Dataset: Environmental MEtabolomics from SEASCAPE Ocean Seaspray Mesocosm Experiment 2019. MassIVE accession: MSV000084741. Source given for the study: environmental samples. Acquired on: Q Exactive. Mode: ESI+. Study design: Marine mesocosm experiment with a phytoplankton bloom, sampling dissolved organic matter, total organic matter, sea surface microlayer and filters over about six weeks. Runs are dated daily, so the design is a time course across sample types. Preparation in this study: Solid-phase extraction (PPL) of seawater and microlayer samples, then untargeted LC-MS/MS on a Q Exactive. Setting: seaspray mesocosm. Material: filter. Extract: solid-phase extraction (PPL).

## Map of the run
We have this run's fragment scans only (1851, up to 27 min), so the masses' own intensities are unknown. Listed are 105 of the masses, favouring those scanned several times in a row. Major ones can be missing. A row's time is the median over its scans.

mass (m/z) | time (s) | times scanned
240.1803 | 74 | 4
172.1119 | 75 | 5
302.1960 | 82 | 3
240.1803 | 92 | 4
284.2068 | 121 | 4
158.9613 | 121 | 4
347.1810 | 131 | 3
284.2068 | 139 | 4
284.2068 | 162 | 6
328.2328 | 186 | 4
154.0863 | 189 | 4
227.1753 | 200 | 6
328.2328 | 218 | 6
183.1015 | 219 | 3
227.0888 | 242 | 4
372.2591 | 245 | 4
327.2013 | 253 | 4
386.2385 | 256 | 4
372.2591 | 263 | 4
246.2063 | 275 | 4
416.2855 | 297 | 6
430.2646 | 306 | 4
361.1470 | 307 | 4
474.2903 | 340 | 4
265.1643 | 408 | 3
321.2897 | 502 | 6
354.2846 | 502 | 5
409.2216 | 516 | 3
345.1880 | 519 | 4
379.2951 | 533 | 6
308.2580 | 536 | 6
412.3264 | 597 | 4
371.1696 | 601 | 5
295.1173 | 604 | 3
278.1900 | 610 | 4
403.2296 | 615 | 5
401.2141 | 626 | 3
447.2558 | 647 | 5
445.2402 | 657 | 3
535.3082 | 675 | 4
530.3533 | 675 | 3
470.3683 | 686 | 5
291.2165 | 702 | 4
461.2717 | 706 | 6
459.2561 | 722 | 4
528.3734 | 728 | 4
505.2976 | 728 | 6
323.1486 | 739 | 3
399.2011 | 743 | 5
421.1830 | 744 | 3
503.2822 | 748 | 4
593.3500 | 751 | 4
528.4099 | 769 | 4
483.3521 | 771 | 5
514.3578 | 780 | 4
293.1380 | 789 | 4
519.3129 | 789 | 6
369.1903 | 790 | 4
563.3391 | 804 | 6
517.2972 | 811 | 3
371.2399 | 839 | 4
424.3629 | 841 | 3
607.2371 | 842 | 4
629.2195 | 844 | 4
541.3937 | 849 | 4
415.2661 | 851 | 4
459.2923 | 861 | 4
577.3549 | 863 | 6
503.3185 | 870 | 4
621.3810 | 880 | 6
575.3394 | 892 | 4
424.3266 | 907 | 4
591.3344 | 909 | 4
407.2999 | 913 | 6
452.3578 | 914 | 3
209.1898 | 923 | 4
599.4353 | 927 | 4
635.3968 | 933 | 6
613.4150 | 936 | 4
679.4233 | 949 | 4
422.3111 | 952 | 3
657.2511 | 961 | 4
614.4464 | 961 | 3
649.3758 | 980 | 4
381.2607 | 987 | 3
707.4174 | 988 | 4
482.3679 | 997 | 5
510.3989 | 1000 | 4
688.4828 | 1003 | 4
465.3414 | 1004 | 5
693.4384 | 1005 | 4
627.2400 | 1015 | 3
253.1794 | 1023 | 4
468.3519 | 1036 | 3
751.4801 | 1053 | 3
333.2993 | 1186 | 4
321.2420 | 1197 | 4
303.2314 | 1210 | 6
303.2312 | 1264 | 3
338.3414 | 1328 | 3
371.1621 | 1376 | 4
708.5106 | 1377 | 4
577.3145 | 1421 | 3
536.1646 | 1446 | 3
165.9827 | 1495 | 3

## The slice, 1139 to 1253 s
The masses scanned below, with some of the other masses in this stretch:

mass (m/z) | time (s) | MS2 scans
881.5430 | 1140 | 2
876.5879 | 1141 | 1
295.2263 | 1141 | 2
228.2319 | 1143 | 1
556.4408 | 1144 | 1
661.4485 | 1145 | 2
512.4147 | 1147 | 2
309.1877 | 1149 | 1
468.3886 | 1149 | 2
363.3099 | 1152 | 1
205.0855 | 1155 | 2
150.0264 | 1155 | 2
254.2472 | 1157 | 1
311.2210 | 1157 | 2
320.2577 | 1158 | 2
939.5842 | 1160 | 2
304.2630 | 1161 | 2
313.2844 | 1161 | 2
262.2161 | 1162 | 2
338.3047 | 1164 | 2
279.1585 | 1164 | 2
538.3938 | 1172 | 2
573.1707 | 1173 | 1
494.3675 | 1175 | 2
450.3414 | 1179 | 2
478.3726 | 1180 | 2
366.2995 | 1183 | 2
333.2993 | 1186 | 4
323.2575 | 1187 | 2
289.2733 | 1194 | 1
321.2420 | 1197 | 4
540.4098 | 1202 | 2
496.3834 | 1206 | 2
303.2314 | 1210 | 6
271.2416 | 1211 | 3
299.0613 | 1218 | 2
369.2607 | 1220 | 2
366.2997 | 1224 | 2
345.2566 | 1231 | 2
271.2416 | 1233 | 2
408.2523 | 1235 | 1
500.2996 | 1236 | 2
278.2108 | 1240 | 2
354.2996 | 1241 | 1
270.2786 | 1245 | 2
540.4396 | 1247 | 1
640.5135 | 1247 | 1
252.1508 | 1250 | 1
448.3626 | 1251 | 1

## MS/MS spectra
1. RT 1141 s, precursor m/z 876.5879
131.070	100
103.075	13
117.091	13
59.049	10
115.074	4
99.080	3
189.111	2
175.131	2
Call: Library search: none. No confident formula. Low-mass fragments fit 131.070 C6H11O3+, 117.091 C6H13O2+, 103.075 C5H11O2+, 59.049 C3H7O+.

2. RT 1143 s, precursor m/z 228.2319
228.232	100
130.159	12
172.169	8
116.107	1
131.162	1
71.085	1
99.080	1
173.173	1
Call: Ion C14H30NO+, likely [M+H]+ of C14H29NO; structure open.
Peaks:
71.085: C5H11+
99.080: C6H11O+
116.107: C6H14NO+
130.159: C8H20N+
172.169: C10H22NO+
228.232: C14H30NO+ precursor

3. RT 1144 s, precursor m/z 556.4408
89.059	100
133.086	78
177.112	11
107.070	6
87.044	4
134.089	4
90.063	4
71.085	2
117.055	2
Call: Likely Octaethylene glycol monododecyl ether, CCCCCCCCCCCCOCCOCCOCCOCCOCCOCCOCCOCCO or a close isomer (C28H58O9, [M+NH4]+).
Peaks:
87.044: C4H7O2+
89.059: C4H9O2+
107.070: C4H11O3+
133.086: C6H13O3+
177.112: C8H17O4+

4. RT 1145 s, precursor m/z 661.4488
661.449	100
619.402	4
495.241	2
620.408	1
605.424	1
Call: Ion C33H66NaO11+, likely [M+Na]+ of C33H66O11; structure open. Class: Organooxygen compounds. Another ion of the same compound would help confirm this.
Peaks:
619.402: C30H60NaO11+
661.449: C33H66NaO11+ precursor

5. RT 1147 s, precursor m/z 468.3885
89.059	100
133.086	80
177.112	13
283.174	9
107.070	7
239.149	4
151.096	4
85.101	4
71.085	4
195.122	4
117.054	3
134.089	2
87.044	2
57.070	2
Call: Ion C24H54NO7+, likely [M+NH4]+ of C24H50O7; structure open. Class: Organooxygen compounds.
Peaks:
107.070: C4H11O3+
151.096: C6H15O4+
239.149: C10H23O6+
283.174: C12H27O7+
Chance of each structure for C24H50O7 [M+NH4]+:
Hexaethylene glycol monododecyl ether, CCCCCCCCCCCCOCCOCCOCCOCCOCCOCCO (0.38)
CCCCCCCCCCC(C)OCCOCCOCCOCCOCCOCCO (in silico) (0.05)
other (0.57)

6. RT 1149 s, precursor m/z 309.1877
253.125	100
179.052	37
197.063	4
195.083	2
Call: Tentative composition C18H29O2S+.
Peaks:
179.052: C10H11OS+
253.125: C14H21O2S+

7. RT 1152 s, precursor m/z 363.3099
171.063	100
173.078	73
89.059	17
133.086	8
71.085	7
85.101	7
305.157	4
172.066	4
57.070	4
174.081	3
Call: Composition C20H43O5+; not identified further.

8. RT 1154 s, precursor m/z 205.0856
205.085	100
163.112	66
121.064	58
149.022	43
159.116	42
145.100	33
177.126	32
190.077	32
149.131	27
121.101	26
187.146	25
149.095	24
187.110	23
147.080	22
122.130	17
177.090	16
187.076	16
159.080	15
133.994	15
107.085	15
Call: Composition C12H13O3+; not identified further.

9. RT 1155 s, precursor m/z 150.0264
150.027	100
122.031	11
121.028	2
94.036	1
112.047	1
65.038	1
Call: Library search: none. No confident formula. Precursor loses CO to 122.031.

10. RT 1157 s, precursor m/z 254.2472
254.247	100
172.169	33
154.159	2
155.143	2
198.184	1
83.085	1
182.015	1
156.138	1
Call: Composition C16H32NO+; not identified further.
Peaks:
154.159: C10H20N+
155.143: C10H19O+
172.169: C10H22NO+
254.247: C16H32NO+ precursor

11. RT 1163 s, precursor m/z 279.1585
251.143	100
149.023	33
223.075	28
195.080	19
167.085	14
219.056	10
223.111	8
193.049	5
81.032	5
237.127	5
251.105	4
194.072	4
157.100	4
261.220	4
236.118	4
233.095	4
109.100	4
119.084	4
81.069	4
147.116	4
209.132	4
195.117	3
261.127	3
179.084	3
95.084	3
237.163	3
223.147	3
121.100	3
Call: Ion C16H23O4+, likely [M+H]+ of C16H22O4; structure open.

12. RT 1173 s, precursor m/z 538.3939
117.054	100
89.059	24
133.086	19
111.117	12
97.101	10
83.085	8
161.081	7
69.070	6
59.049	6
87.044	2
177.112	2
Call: Tentative composition C27H56NO9+.
Peaks:
59.049: C3H7O+
69.070: C5H9+
83.085: C6H11+
89.059: C4H9O2+
97.101: C7H13+
111.117: C8H15+
117.054: C5H9O3+
133.086: C6H13O3+
161.081: C7H13O4+

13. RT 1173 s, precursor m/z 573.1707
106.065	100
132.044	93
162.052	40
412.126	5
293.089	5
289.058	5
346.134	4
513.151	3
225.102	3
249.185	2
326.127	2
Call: Tentatively O=C(Nc1ccc(Cc2ccc(NC(=O)Nc3ccccc3C(F)(F)F)cc2)cc1)Nc1ccccc1C(F)(F)F (C29H22F6N4O2, [M+H]+). Class: Benzene and substituted derivatives.
Peaks:
106.065: C7H8N+
132.044: C8H6NO+
162.052: C7H7F3N+
289.058: C15H8F3N2O+
412.126: C22H17F3N3O2+
Chance of each structure for C29H22F6N4O2 [M+H]+:
O=C(Nc1ccc(Cc2ccc(NC(=O)Nc3ccccc3C(F)(F)F)cc2)cc1)Nc1ccccc1C(F)(F)F (0.56)
O=C(Nc1ccc(Cc2ccc(NC(=O)Nc3cccc(C(F)(F)F)c3)cc2)cc1)Nc1cccc(C(F)(F)F)c1 (0.11)
other (0.33)

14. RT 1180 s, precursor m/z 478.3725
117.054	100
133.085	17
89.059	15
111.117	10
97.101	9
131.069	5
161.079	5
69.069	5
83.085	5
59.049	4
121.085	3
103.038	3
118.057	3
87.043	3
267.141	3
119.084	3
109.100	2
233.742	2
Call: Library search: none. Formula candidates: C25H52NO7+, score 0.66. Top candidate: [M+NH4]+ of C25H48O7. If C25H52NO7+: fragment formulas: 131.069 C6H11O3+, 117.054 C5H9O3+, 111.117 C8H15+, 97.101 C7H13+, 83.085 C6H11+, 69.069 C5H9+, 59.049 C3H7O+.

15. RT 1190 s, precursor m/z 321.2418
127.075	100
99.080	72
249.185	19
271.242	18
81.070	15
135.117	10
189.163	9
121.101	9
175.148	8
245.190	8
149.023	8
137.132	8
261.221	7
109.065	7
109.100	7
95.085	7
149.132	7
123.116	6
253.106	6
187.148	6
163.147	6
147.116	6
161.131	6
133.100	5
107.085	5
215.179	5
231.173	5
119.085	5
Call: Composition C20H33O3+; not identified further.
Peaks:
81.070: C6H9+
95.085: C7H11+
99.080: C6H11O+
107.085: C8H11+
109.065: C7H9O+
109.100: C8H13+
119.085: C9H11+
121.101: C9H13+
123.116: C9H15+
127.075: C7H11O2+
133.100: C10H13+
135.117: C10H15+
137.132: C10H17+
147.116: C11H15+
149.132: C11H17+
163.147: C12H19+
175.148: C13H19+
187.148: C14H19+
189.163: C14H21+
215.179: C16H23+
231.173: C16H23O+
245.190: C17H25O+
249.185: C16H25O2+
261.221: C18H29O+

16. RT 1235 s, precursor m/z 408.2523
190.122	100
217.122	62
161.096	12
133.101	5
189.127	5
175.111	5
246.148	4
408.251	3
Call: Composition C26H34NO3+; not identified further.
Peaks:
133.101: C10H13+
161.096: C11H13O+
175.111: C12H15O+
189.127: C13H17O+
190.122: C12H16NO+
217.122: C14H17O2+
408.251: C26H34NO3+ precursor

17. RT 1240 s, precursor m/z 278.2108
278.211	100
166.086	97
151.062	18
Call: 2-Ethylhexyl 4-(dimethylamino)benzoate, CCCCC(CC)COC(=O)c1ccc(N(C)C)cc1; C17H27NO2, [M+H]+. No standard was run. Class: Benzene and substituted derivatives.
Peaks:
151.062: C8H9NO2+•
166.086: C9H12NO2+ (*OC(=O)c1ccc(N(C)C)cc1)
278.211: C17H28NO2+ precursor
Chance of each structure for C17H27NO2 [M+H]+:
2-Ethylhexyl 4-(dimethylamino)benzoate, CCCCC(CC)COC(=O)c1ccc(N(C)C)cc1 (0.93)
other (0.07)

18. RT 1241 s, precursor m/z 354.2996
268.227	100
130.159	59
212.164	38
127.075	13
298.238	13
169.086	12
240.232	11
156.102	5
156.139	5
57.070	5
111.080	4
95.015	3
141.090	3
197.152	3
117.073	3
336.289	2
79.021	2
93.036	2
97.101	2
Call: Ion C21H40NO3+, likely [M+H]+ of C21H39NO3; structure open.
Peaks:
57.070: C4H9+
127.075: C7H11O2+
130.159: C8H20N+
156.102: C8H14NO2+
156.139: C9H18NO+
169.086: C9H13O3+
212.164: C12H22NO2+
240.232: C15H30NO+
268.227: C16H30NO2+
298.238: C17H32NO3+

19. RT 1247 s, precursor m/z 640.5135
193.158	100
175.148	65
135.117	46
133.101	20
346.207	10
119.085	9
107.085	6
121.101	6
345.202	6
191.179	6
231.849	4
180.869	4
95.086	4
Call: Formula only (level 4): ion C37H70NO7+; adduct uncertain.
Peaks:
107.085: C8H11+
119.085: C9H11+
121.101: C9H13+
133.101: C10H13+
135.117: C10H15+
175.148: C13H19+
191.179: C14H23+
193.158: C13H21O+

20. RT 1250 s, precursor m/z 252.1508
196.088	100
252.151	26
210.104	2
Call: Ion C15H23ClN+, likely [M+H]+ of C15H22ClN; structure open.
Peaks:
196.088: C11H15ClN+
252.151: C15H23ClN+ precursor

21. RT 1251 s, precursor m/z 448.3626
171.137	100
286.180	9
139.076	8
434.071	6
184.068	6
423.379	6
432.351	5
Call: Composition C24H50NO6+; not identified further.
Peaks:
139.076: C8H11O2+
171.137: C10H19O2+

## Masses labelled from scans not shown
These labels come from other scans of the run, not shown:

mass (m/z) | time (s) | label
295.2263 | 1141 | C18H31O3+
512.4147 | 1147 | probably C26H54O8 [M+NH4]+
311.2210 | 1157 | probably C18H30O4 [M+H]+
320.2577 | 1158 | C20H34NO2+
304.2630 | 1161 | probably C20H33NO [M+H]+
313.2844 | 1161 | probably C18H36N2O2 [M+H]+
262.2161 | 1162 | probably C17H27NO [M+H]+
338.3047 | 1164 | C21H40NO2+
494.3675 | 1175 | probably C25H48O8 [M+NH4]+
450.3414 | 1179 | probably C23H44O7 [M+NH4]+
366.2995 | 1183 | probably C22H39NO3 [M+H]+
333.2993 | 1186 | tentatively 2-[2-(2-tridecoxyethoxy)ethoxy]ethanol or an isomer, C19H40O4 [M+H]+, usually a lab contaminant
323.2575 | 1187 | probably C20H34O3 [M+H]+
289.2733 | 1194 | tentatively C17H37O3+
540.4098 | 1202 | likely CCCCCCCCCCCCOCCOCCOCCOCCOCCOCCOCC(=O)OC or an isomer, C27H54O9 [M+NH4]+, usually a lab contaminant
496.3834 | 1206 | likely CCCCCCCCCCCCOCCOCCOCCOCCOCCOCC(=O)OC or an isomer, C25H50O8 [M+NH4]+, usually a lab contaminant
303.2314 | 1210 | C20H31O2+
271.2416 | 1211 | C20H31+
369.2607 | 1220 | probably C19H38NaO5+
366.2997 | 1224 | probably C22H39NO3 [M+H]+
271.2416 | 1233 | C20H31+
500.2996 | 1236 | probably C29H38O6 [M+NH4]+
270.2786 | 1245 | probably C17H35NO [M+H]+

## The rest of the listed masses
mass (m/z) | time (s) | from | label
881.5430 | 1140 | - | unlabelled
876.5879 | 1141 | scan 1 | unlabelled
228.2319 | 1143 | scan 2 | probably C14H29NO [M+H]+
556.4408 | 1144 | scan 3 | likely Octaethylene glycol monododecyl ether or an isomer, C28H58O9 [M+NH4]+, usually a lab contaminant
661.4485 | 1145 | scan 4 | probably C33H66O11 [M+Na]+
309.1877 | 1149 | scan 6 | tentatively C18H29O2S+
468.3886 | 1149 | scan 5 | probably C24H50O7 [M+NH4]+
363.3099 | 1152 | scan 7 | probably C20H43O5+
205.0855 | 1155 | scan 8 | probably C12H13O3+
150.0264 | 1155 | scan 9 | unlabelled
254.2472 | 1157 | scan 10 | C16H32NO+
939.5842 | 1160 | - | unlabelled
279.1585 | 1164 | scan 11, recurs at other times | probably C16H22O4 [M+H]+ (perhaps background, or a peak's tail)
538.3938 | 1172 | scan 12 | tentatively C27H56NO9+
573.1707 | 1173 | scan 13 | tentatively O=C(Nc1ccc(Cc2ccc(NC(=O)Nc3ccccc3C(F)(F)F)cc2)cc1)Nc1ccccc1C(F)(F)F, C29H22F6N4O2 [M+H]+
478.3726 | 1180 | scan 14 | unlabelled
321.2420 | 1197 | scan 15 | C20H33O3+
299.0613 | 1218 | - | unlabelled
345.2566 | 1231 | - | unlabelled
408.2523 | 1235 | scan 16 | C26H34NO3+
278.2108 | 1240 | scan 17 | 2-Ethylhexyl 4-(dimethylamino)benzoate, C17H27NO2 [M+H]+
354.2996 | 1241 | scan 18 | probably C21H39NO3 [M+H]+
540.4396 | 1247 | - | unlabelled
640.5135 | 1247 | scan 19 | C37H70NO7+
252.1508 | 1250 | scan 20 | probably C15H22ClN [M+H]+
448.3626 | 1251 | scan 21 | C24H50NO6+